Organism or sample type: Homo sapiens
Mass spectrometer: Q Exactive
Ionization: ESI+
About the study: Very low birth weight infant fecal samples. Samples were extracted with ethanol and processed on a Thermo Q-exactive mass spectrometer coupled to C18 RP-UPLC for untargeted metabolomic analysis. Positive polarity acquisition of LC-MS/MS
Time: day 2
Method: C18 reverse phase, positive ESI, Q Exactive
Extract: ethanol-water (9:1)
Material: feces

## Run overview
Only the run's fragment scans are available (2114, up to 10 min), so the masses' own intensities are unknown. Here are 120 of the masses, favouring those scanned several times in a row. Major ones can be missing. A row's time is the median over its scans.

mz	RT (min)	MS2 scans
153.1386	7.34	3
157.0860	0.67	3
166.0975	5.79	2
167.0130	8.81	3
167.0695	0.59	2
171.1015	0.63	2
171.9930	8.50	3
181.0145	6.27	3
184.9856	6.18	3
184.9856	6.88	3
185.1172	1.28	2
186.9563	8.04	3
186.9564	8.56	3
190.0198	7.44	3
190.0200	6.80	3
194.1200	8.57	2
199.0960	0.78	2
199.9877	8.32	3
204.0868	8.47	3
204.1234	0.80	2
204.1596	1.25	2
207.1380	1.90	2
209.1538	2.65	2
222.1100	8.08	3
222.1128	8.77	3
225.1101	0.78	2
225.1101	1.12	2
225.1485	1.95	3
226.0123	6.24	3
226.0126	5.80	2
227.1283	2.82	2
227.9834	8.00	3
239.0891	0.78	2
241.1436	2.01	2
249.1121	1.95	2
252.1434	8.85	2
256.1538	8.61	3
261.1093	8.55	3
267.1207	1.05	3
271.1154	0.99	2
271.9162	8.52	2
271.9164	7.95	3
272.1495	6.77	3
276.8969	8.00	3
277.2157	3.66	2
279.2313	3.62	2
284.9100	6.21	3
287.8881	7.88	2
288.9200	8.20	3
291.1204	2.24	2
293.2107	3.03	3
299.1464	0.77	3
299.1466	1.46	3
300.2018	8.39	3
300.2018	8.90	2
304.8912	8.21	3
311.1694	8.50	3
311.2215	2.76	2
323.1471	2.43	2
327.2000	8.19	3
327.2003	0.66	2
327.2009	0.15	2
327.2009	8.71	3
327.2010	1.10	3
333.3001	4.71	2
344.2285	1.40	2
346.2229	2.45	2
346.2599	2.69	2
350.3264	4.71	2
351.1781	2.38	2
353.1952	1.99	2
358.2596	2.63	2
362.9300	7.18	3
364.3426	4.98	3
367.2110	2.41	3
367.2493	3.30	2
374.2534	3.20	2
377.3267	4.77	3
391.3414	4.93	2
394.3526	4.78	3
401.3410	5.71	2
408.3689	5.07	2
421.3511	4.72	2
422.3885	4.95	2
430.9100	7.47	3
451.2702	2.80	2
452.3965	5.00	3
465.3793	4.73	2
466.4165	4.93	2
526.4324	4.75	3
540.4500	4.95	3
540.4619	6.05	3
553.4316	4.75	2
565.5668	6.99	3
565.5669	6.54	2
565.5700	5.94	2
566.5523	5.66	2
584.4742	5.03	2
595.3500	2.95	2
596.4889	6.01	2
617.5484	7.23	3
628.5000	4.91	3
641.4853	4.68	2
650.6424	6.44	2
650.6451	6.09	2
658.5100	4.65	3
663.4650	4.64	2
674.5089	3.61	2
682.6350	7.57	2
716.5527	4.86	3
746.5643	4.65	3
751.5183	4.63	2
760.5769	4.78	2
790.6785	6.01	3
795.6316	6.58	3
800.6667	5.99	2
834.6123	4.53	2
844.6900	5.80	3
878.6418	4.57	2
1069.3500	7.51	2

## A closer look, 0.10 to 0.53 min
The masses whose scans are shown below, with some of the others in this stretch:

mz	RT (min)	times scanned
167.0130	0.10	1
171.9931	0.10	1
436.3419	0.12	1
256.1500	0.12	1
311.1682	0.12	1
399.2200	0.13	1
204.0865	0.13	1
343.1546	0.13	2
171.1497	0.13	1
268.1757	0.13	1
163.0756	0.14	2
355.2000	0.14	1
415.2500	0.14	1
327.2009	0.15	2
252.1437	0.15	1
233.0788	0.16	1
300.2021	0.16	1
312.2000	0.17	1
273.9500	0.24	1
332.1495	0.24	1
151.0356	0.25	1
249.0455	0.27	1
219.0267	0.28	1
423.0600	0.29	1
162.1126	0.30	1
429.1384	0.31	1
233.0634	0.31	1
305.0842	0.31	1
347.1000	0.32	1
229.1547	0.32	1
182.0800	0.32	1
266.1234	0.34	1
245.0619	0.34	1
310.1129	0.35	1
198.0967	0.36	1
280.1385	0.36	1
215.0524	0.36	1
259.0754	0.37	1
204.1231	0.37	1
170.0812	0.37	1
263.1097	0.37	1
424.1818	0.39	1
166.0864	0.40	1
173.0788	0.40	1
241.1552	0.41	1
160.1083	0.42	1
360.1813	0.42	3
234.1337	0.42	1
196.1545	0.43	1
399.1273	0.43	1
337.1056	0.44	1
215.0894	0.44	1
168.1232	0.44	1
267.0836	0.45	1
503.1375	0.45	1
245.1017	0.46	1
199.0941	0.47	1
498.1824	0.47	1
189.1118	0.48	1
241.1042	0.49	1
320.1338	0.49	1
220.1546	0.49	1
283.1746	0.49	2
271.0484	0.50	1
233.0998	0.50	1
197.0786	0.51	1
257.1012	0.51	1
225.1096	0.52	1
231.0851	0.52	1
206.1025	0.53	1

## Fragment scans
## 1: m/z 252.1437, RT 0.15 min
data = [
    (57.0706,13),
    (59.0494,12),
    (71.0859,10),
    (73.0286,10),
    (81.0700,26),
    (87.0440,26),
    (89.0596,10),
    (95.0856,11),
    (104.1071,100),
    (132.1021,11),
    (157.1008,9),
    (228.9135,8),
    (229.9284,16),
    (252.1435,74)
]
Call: Best ion formula, uncertain: C10H22NO6+. A better scan would help confirm this.
Peak assignments:
252.1435 = C10H22NO6+ precursor
95.0856 = C7H11+
89.0596 = C4H9O2+
87.0440 = C4H7O2+
81.0700 = C6H9+
73.0286 = C3H5O2+
71.0859 = C5H11+
59.0494 = C3H7O+
57.0706 = C4H9+

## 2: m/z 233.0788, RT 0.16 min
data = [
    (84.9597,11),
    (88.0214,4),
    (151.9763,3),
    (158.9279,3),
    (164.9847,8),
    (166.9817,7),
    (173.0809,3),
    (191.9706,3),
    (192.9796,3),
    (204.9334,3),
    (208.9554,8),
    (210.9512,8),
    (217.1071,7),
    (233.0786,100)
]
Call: Composition C11H14NaO4+; not identified further. This ion alone may not settle the call.

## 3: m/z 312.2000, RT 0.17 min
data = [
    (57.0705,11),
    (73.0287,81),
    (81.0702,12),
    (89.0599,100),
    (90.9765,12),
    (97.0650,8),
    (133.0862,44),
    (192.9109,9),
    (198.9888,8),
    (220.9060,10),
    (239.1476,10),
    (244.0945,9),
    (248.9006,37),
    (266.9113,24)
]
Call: C13H30NO7+; most likely C13H26O7 as [M+NH4]+. No structure assigned.
Peak assignments:
239.1476 = C10H23O6+ (loss of C3H7NO)
133.0862 = C6H13O3+
97.0650 = C6H9O+
89.0599 = C4H9O2+
81.0702 = C6H9+
73.0287 = C3H5O2+
57.0705 = C4H9+
Possible structures for C13H26O7 [M+NH4]+ (probability):
O=CCCOCCOCCOCCOCCOCCO (in silico): 0.17
OCCOCCOCCOCCOCCOCC1CO1: 0.06
other: 0.77

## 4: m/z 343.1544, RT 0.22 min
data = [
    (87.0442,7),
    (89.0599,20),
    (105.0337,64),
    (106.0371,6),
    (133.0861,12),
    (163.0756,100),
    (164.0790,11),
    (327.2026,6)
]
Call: Tentatively Di(propylene glycol) dibenzoate, CC(COCC(C)OC(=O)c1ccccc1)OC(=O)c1ccccc1 (C20H22O5, [M+H]+). Class: Benzene and substituted derivatives.
Peak assignments:
163.0756 = C10H11O2+
105.0337 = C7H5O+
87.0442 = C4H7O2+
Possible structures for C20H22O5 [M+H]+ (probability):
Di(propylene glycol) dibenzoate, CC(COCC(C)OC(=O)c1ccccc1)OC(=O)c1ccccc1: 0.60
2-(2-benzoyloxypropoxy)propyl benzoate, CC(COC(=O)c1ccccc1)OCC(C)OC(=O)c1ccccc1: 0.11
3-(3-benzoyloxypropoxy)propyl benzoate, O=C(OCCCOCCCOC(=O)c1ccccc1)c1ccccc1: 0.10
2-(1-benzoyloxypropan-2-yloxy)propyl benzoate, CC(COC(=O)c1ccccc1)OC(C)COC(=O)c1ccccc1: 0.09
other: 0.10

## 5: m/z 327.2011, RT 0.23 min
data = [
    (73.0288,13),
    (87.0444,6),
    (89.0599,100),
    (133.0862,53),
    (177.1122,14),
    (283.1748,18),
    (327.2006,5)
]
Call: Tentatively heptaethylene glycol, OCCOCCOCCOCCOCCOCCOCCO (C14H30O8, [M+H]+).
Peak assignments:
327.2006 = C14H31O8+ precursor
283.1748 = C12H27O7+ (loss of C2H4O)
177.1122 = C8H17O4+
133.0862 = C6H13O3+
89.0599 = C4H9O2+
87.0444 = C4H7O2+
73.0288 = C3H5O2+
Possible structures for C14H30O8 [M+H]+ (probability):
heptaethylene glycol, OCCOCCOCCOCCOCCOCCOCCO: 0.59
other: 0.41

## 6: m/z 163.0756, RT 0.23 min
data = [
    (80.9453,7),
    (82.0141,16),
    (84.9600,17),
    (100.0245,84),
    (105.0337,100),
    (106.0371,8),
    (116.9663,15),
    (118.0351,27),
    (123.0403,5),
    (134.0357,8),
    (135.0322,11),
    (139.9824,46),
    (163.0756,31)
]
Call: Best ion formula, uncertain: C10H11O2+. May be an in-source fragment. Some main peaks are unassigned, so the spectrum may be mixed.

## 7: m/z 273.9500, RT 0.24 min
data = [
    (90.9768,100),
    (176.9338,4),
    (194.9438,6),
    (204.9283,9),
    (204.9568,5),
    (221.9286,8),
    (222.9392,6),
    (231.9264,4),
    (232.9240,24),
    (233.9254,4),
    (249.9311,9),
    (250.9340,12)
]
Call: Reads as inorganic or metal-containing ion.

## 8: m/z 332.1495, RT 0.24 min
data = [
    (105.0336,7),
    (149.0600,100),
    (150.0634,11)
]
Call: Tentatively Diethylene glycol dibenzoate, O=C(OCCOCCOC(=O)c1ccccc1)c1ccccc1 (C18H18O5, [M+NH4]+). Class: Benzene and substituted derivatives.
Peak assignments:
149.0600 = C9H9O2+
105.0336 = C7H5O+
Possible structures for C18H18O5 [M+NH4]+ (probability):
Diethylene glycol dibenzoate, O=C(OCCOCCOC(=O)c1ccccc1)c1ccccc1: 0.70
other: 0.30

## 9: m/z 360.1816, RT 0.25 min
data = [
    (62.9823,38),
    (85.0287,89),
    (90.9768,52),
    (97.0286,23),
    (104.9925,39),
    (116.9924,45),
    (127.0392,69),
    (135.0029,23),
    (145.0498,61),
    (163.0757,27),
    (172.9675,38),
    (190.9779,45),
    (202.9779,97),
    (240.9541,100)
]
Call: Composition C20H26NO5+; not identified further. A better scan would help confirm this. Some main peaks are unassigned, so the spectrum may be mixed.

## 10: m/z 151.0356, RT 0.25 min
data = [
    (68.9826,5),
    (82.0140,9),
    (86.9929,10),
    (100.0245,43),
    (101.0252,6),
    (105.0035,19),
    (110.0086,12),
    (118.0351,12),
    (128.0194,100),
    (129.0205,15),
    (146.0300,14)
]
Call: Likely magnesium adduct ion: MgC5H7N2O2+.

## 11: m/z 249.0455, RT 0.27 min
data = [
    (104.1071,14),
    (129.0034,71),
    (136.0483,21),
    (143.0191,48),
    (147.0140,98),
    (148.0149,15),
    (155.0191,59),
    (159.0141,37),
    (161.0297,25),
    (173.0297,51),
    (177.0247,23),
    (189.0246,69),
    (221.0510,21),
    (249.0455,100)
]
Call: Neutral losses: CO to 221.0510, C2H4O2 to 189.0246. Ranked ion formulas (unconfirmed): C6H9N4O7+, score 0.09. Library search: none.

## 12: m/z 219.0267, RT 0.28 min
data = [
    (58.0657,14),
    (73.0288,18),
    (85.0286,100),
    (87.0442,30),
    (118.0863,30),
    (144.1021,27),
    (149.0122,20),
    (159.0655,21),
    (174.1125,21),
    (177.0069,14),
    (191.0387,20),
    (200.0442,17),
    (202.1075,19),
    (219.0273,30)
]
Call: Best ion formula, uncertain: C6H12KO6+.

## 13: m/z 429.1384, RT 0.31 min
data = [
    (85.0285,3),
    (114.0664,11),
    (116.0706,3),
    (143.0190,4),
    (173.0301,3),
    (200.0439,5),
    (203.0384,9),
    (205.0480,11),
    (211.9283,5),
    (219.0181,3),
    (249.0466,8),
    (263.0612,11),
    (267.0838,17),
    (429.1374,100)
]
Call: Tentatively COc1cc(C(O)C(O)CO)cc(OC)c1OC1OC(CO)C(O)C(O)C1O or a related isomer (C17H26O11, [M+Na]+). A better scan would help confirm this.
Peak assignments:
429.1374 = C17H26NaO11+ precursor
267.0838 = C11H16NaO6+
263.0612 = C6H15O11+
205.0480 = C9H10NaO4+
85.0285 = C4H5O2+

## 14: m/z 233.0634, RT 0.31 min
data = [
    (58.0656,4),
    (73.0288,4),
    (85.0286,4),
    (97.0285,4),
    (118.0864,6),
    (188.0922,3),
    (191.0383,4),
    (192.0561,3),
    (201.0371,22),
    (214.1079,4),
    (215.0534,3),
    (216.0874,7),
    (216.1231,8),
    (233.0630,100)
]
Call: Neutral losses: H2O to 215.0534, CH4O to 201.0371. By mass alone: 73.0288 C3H5O2+, 58.0656 C3H8N+. No confident formula. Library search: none.

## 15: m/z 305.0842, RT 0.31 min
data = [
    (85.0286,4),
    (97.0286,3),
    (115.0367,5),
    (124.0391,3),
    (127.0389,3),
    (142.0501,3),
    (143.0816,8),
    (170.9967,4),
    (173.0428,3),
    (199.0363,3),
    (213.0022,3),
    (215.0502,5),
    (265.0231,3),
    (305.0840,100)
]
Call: Reads as metal adduct ion.

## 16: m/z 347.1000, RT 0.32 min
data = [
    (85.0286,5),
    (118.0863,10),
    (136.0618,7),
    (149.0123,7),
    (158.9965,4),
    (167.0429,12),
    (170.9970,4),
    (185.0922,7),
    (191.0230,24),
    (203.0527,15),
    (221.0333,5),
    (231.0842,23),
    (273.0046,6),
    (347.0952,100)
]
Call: By mass alone: 118.0863 C5H12NO2+, 85.0286 C4H5O2+. No confident formula. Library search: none.

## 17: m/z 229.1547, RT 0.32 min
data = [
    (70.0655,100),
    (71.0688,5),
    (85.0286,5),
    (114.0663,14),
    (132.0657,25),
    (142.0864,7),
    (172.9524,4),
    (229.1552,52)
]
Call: Best ion formula, uncertain: C11H21N2O3+.
Peak assignments:
229.1552 = C11H21N2O3+ precursor
142.0864 = C7H12NO2+ (loss of C4H9NO)
132.0657 = C5H10NO3+ (loss of C6H11N)
85.0286 = C4H5O2+
70.0655 = C4H8N+

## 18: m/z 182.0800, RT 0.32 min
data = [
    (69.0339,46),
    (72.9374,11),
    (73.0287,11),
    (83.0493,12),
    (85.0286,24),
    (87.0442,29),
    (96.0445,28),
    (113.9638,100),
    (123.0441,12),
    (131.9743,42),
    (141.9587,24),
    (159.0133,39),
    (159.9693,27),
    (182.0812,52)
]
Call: C9H12NO3+; most likely C9H11NO3 as [M+H]+. No structure assigned. Some main peaks are unassigned, so the spectrum may be mixed.

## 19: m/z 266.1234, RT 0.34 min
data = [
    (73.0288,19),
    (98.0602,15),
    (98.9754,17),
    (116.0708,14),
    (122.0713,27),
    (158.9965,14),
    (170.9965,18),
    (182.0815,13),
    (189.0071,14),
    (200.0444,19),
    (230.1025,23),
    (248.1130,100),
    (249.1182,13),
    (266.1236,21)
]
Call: Best ion formula, uncertain: C10H20NO7+.
Peak assignments:
266.1236 = C10H20NO7+ precursor
248.1130 = C10H18NO6+ (loss of H2O)
230.1025 = C10H16NO5+ (loss of 2 H2O)
182.0815 = C9H12NO3+
116.0708 = C5H10NO2+
98.0602 = C5H8NO+
73.0288 = C3H5O2+
Possible structures for C10H19NO7 [M+H]+ (probability):
1-[(3-carboxypropyl)amino]-1-deoxy-fructofuranose, O=C(O)CCCNCC1(O)OC(CO)C(O)C1O: 0.21
O=C(O)CCCNC1C(O)OC(CO)C(O)C1O: 0.05
other: 0.74

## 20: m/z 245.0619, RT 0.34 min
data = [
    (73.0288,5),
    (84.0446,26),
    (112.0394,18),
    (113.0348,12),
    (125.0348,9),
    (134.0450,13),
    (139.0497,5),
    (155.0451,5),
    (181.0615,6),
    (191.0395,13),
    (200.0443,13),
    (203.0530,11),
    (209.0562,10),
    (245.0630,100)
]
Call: By mass alone: 73.0288 C3H5O2+. No confident formula. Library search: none.

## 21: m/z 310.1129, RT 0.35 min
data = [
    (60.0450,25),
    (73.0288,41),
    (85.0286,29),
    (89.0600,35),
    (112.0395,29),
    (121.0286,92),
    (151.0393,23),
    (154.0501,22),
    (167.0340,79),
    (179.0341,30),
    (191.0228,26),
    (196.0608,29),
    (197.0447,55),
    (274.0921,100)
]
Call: Tentatively N-acetylneuraminate, CC(=O)NC1C(O)CC(O)(C(=O)O)OC1C(O)C(O)CO (C11H19NO9, [M+H]+).
Peak assignments:
274.0921 = C11H16NO7+ (loss of 2 H2O)
197.0447 = C9H9O5+
196.0608 = C9H10NO4+
191.0228 = C9H5NO4+•
179.0341 = C9H7O4+
167.0340 = C8H7O4+
154.0501 = C7H8NO3+
151.0393 = C8H7O3+
121.0286 = C7H5O2+
112.0395 = C5H6NO2+
89.0600 = C4H9O2+
85.0286 = C4H5O2+
73.0288 = C3H5O2+
60.0450 = C2H6NO+
Possible structures for C11H19NO9 [M+H]+ (probability):
N-acetylneuraminate, CC(=O)NC1C(O)CC(O)(C(=O)O)OC1C(O)C(O)CO: 0.65
Aceneuramic acid, CC(=O)NC(C(O)CC(=O)C(=O)O)C(O)C(O)C(O)CO: 0.06
other: 0.29

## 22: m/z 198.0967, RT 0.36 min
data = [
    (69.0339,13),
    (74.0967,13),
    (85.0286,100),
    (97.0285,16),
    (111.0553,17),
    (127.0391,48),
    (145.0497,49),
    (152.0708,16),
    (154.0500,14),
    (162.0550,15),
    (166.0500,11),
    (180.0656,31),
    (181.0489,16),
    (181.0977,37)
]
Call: Best ion formula, uncertain: C6H16NO6+.
Peak assignments:
145.0497 = C6H9O4+ (loss of 2 H2O + NH3)
127.0391 = C6H7O3+
97.0285 = C5H5O2+
85.0286 = C4H5O2+
74.0967 = C4H12N+
69.0339 = C4H5O+

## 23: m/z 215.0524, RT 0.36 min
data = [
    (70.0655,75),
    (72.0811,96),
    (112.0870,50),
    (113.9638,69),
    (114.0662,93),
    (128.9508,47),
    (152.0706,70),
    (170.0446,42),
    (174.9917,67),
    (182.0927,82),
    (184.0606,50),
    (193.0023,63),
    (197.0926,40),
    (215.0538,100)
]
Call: No confident formula. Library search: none.

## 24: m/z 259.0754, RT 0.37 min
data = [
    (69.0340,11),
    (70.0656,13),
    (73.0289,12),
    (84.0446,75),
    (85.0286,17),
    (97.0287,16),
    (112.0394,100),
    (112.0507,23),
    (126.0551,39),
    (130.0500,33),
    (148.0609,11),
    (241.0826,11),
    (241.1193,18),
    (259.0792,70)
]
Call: By mass alone: 130.0500 C5H8NO3+, 112.0394 C5H6NO2+, 85.0286 C4H5O2+, 84.0446 C4H6NO+, 73.0289 C3H5O2+, 70.0656 C4H8N+, 69.0340 C4H5O+. Ranked ion formulas (unconfirmed): C10H15N2O4S+, score 0.15. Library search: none.

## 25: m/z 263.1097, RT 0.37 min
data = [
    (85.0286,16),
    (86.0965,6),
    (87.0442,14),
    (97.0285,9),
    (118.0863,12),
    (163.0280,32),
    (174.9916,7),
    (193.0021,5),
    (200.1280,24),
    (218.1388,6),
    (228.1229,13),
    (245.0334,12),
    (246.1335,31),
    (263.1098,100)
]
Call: By mass alone: 118.0863 C5H12NO2+, 87.0442 C4H7O2+, 86.0965 C5H12N+, 85.0286 C4H5O2+. No confident formula. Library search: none.

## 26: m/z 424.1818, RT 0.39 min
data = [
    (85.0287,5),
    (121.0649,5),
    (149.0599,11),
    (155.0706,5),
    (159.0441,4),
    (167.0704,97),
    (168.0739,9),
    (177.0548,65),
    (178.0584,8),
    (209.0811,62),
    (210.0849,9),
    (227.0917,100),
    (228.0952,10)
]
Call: Appears at about the same time as scan 13, and together they fit one molecule, C17H26O11, as [M+Na]+ there and [M+NH4]+ here. The ion is then C17H30NO11+.
Peak assignments:
227.0917 = C11H15O5+
209.0811 = C11H13O4+
177.0548 = C10H9O3+
167.0704 = C9H11O3+
159.0441 = C10H7O2+
155.0706 = C8H11O3+
149.0599 = C9H9O2+
121.0649 = C8H9O+
85.0287 = C4H5O2+
Possible structures for C17H26O11 [M+NH4]+ (probability):
COc1cc(C(O)C(O)CO)cc(OC)c1OC1OC(CO)C(O)C(O)C1O: 0.15
COc1cc(C(O)C(CO)OC2OC(CO)C(O)C(O)C2O)cc(OC)c1O: 0.13
COc1cc(C(OC2OC(CO)C(O)C(O)C2O)C(O)CO)cc(OC)c1O: 0.12
COc1cc(C(O)C(O)COC2OC(CO)C(O)C(O)C2O)cc(OC)c1O: 0.03
other: 0.57

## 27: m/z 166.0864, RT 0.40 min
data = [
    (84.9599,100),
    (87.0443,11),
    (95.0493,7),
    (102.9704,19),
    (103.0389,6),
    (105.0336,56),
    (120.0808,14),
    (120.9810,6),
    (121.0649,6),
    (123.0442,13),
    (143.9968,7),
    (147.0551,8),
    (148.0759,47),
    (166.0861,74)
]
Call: Composition C9H12NO2+; not identified further.
Peak assignments:
166.0861 = C9H12NO2+ precursor
148.0759 = C9H10NO+ (loss of H2O)
123.0442 = C7H7O2+ (loss of C2H5N)
121.0649 = C8H9O+ (loss of CH3NO)
120.0808 = C8H10N+ (loss of CH2O2)
105.0336 = C7H5O+ (loss of C2H7NO)
95.0493 = C6H7O+ (loss of C3H5NO)
87.0443 = C4H7O2+ (loss of C5H5N)

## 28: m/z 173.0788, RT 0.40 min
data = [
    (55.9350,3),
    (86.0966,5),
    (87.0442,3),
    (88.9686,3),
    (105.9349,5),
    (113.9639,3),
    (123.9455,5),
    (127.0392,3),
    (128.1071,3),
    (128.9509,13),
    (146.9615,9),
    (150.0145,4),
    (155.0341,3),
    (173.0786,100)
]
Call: No confident formula. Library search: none.

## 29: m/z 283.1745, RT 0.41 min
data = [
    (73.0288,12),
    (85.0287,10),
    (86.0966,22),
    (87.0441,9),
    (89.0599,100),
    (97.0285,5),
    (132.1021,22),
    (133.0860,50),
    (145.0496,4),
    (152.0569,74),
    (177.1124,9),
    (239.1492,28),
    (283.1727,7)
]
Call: By mass alone: 89.0599 C4H9O2+, 87.0441 C4H7O2+, 86.0966 C5H12N+, 85.0287 C4H5O2+, 73.0288 C3H5O2+. No confident formula. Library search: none.

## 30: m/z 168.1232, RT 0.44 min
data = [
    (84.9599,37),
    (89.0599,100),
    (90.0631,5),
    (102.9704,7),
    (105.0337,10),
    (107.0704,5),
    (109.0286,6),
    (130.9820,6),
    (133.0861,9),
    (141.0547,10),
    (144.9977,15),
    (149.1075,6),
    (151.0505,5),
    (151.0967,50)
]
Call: Tentatively Triethylene glycol, OCCOCCOCCO (C6H14O4, [M+NH4]+).
Peak assignments:
151.0967 = C6H15O4+ (loss of NH3)
133.0861 = C6H13O3+ (loss of H2O + NH3)
107.0704 = C4H11O3+ (loss of C2H7NO)
89.0599 = C4H9O2+
Possible structures for C6H14O4 [M+NH4]+ (probability):
Triethylene glycol, OCCOCCOCCO: 0.69
other: 0.31

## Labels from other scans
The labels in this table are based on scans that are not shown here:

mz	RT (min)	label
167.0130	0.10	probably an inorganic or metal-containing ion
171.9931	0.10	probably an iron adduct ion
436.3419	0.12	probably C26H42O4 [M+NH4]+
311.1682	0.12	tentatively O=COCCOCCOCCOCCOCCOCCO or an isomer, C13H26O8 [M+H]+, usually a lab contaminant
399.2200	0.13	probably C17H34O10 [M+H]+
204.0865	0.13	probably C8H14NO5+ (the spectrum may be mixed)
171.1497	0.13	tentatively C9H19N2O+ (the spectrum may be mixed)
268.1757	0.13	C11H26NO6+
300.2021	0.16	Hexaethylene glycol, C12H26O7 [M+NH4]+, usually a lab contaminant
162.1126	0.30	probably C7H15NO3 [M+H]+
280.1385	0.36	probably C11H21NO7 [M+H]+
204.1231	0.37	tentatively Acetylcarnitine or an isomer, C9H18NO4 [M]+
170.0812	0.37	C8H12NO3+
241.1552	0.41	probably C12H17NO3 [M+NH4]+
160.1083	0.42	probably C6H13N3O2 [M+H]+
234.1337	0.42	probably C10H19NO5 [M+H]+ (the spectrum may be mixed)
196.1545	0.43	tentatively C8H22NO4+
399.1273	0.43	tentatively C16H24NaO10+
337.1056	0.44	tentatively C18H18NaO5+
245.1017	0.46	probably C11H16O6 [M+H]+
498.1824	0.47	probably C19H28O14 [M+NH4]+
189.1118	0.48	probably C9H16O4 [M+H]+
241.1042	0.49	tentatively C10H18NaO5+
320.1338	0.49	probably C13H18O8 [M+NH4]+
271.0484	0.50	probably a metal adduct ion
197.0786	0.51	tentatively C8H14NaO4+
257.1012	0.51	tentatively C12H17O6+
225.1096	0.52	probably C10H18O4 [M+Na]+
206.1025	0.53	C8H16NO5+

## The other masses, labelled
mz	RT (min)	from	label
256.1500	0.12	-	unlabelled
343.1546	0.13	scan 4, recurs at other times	tentatively Di(propylene glycol) dibenzoate, C20H22O5 [M+H]+, usually a lab contaminant (perhaps background, or a peak's tail)
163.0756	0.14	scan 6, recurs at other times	tentatively C10H11O2+ (the spectrum may be mixed) (perhaps background, or a peak's tail)
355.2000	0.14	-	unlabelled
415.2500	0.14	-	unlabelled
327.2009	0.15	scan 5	tentatively heptaethylene glycol, C14H30O8 [M+H]+, usually a lab contaminant
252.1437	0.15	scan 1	tentatively C10H22NO6+
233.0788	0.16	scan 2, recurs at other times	probably C11H14NaO4+ (perhaps background, or a peak's tail)
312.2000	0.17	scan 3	probably C13H26O7 [M+NH4]+
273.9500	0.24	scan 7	probably an inorganic or metal-containing ion
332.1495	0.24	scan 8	tentatively Diethylene glycol dibenzoate, C18H18O5 [M+NH4]+, usually a lab contaminant
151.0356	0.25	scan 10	probably a magnesium adduct ion
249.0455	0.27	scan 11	unlabelled
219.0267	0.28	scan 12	tentatively C6H12KO6+
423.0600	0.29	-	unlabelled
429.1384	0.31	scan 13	tentatively COc1cc(C(O)C(O)CO)cc(OC)c1OC1OC(CO)C(O)C(O)C1O or an isomer, C17H26O11 [M+Na]+
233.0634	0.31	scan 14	unlabelled
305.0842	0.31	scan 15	probably a metal adduct ion
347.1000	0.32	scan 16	unlabelled
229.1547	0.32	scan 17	tentatively C11H21N2O3+
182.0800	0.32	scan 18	probably C9H11NO3 [M+H]+ (the spectrum may be mixed)
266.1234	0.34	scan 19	tentatively C10H20NO7+
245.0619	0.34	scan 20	unlabelled
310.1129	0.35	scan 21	tentatively N-acetylneuraminate, C11H19NO9 [M+H]+
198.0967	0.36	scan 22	tentatively C6H16NO6+
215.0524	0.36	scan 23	unlabelled
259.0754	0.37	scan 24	unlabelled
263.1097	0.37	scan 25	unlabelled
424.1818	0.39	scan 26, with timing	probably [M+NH4]+ of the molecule that gives 429.1384 (C17H26O11)
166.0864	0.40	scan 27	C9H12NO2+
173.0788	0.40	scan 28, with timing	probably [M+Na]+ of the molecule that gives 168.1232 (tentatively Triethylene glycol), usually a lab contaminant
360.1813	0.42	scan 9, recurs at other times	probably C20H26NO5+ (the spectrum may be mixed) (perhaps background, or a peak's tail)
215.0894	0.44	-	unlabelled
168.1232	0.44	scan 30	tentatively Triethylene glycol, C6H14O4 [M+NH4]+, usually a lab contaminant
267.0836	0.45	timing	probably [M+Na]+ of the molecule that gives 245.1017 (C11H16O6)
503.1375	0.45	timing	probably [M+Na]+ of the molecule that gives 498.1824 (C19H28O14)
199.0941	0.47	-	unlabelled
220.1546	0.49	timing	probably [M+NH4]+ of the molecule that gives 225.1096 (C10H18O4)
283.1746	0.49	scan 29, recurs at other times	unlabelled (perhaps background, or a peak's tail)
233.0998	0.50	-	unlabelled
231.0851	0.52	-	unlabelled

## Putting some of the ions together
- At 0.31 min, 2 masses probably come from one molecule, tentatively COc1cc(C(O)C(O)CO)cc(OC)c1OC1OC(CO)C(O)C(O)C1O or an isomer (C17H26O11): 429.1384 [M+Na]+ and 424.1818 [M+NH4]+.
- At 0.44 min, 2 masses probably come from one molecule, tentatively Triethylene glycol (C6H14O4), usually a lab contaminant: 168.1232 [M+NH4]+ and 173.0788 [M+Na]+.
- At 0.46 min, 2 masses probably come from one molecule, C11H16O6: 245.1017 [M+H]+ and 267.0836 [M+Na]+.
- At 0.47 min, 2 masses probably come from one molecule, C19H28O14: 498.1824 [M+NH4]+ and 503.1375 [M+Na]+.
- At 0.52 min, 2 masses probably come from one molecule, C10H18O4: 225.1096 [M+Na]+ and 220.1546 [M+NH4]+.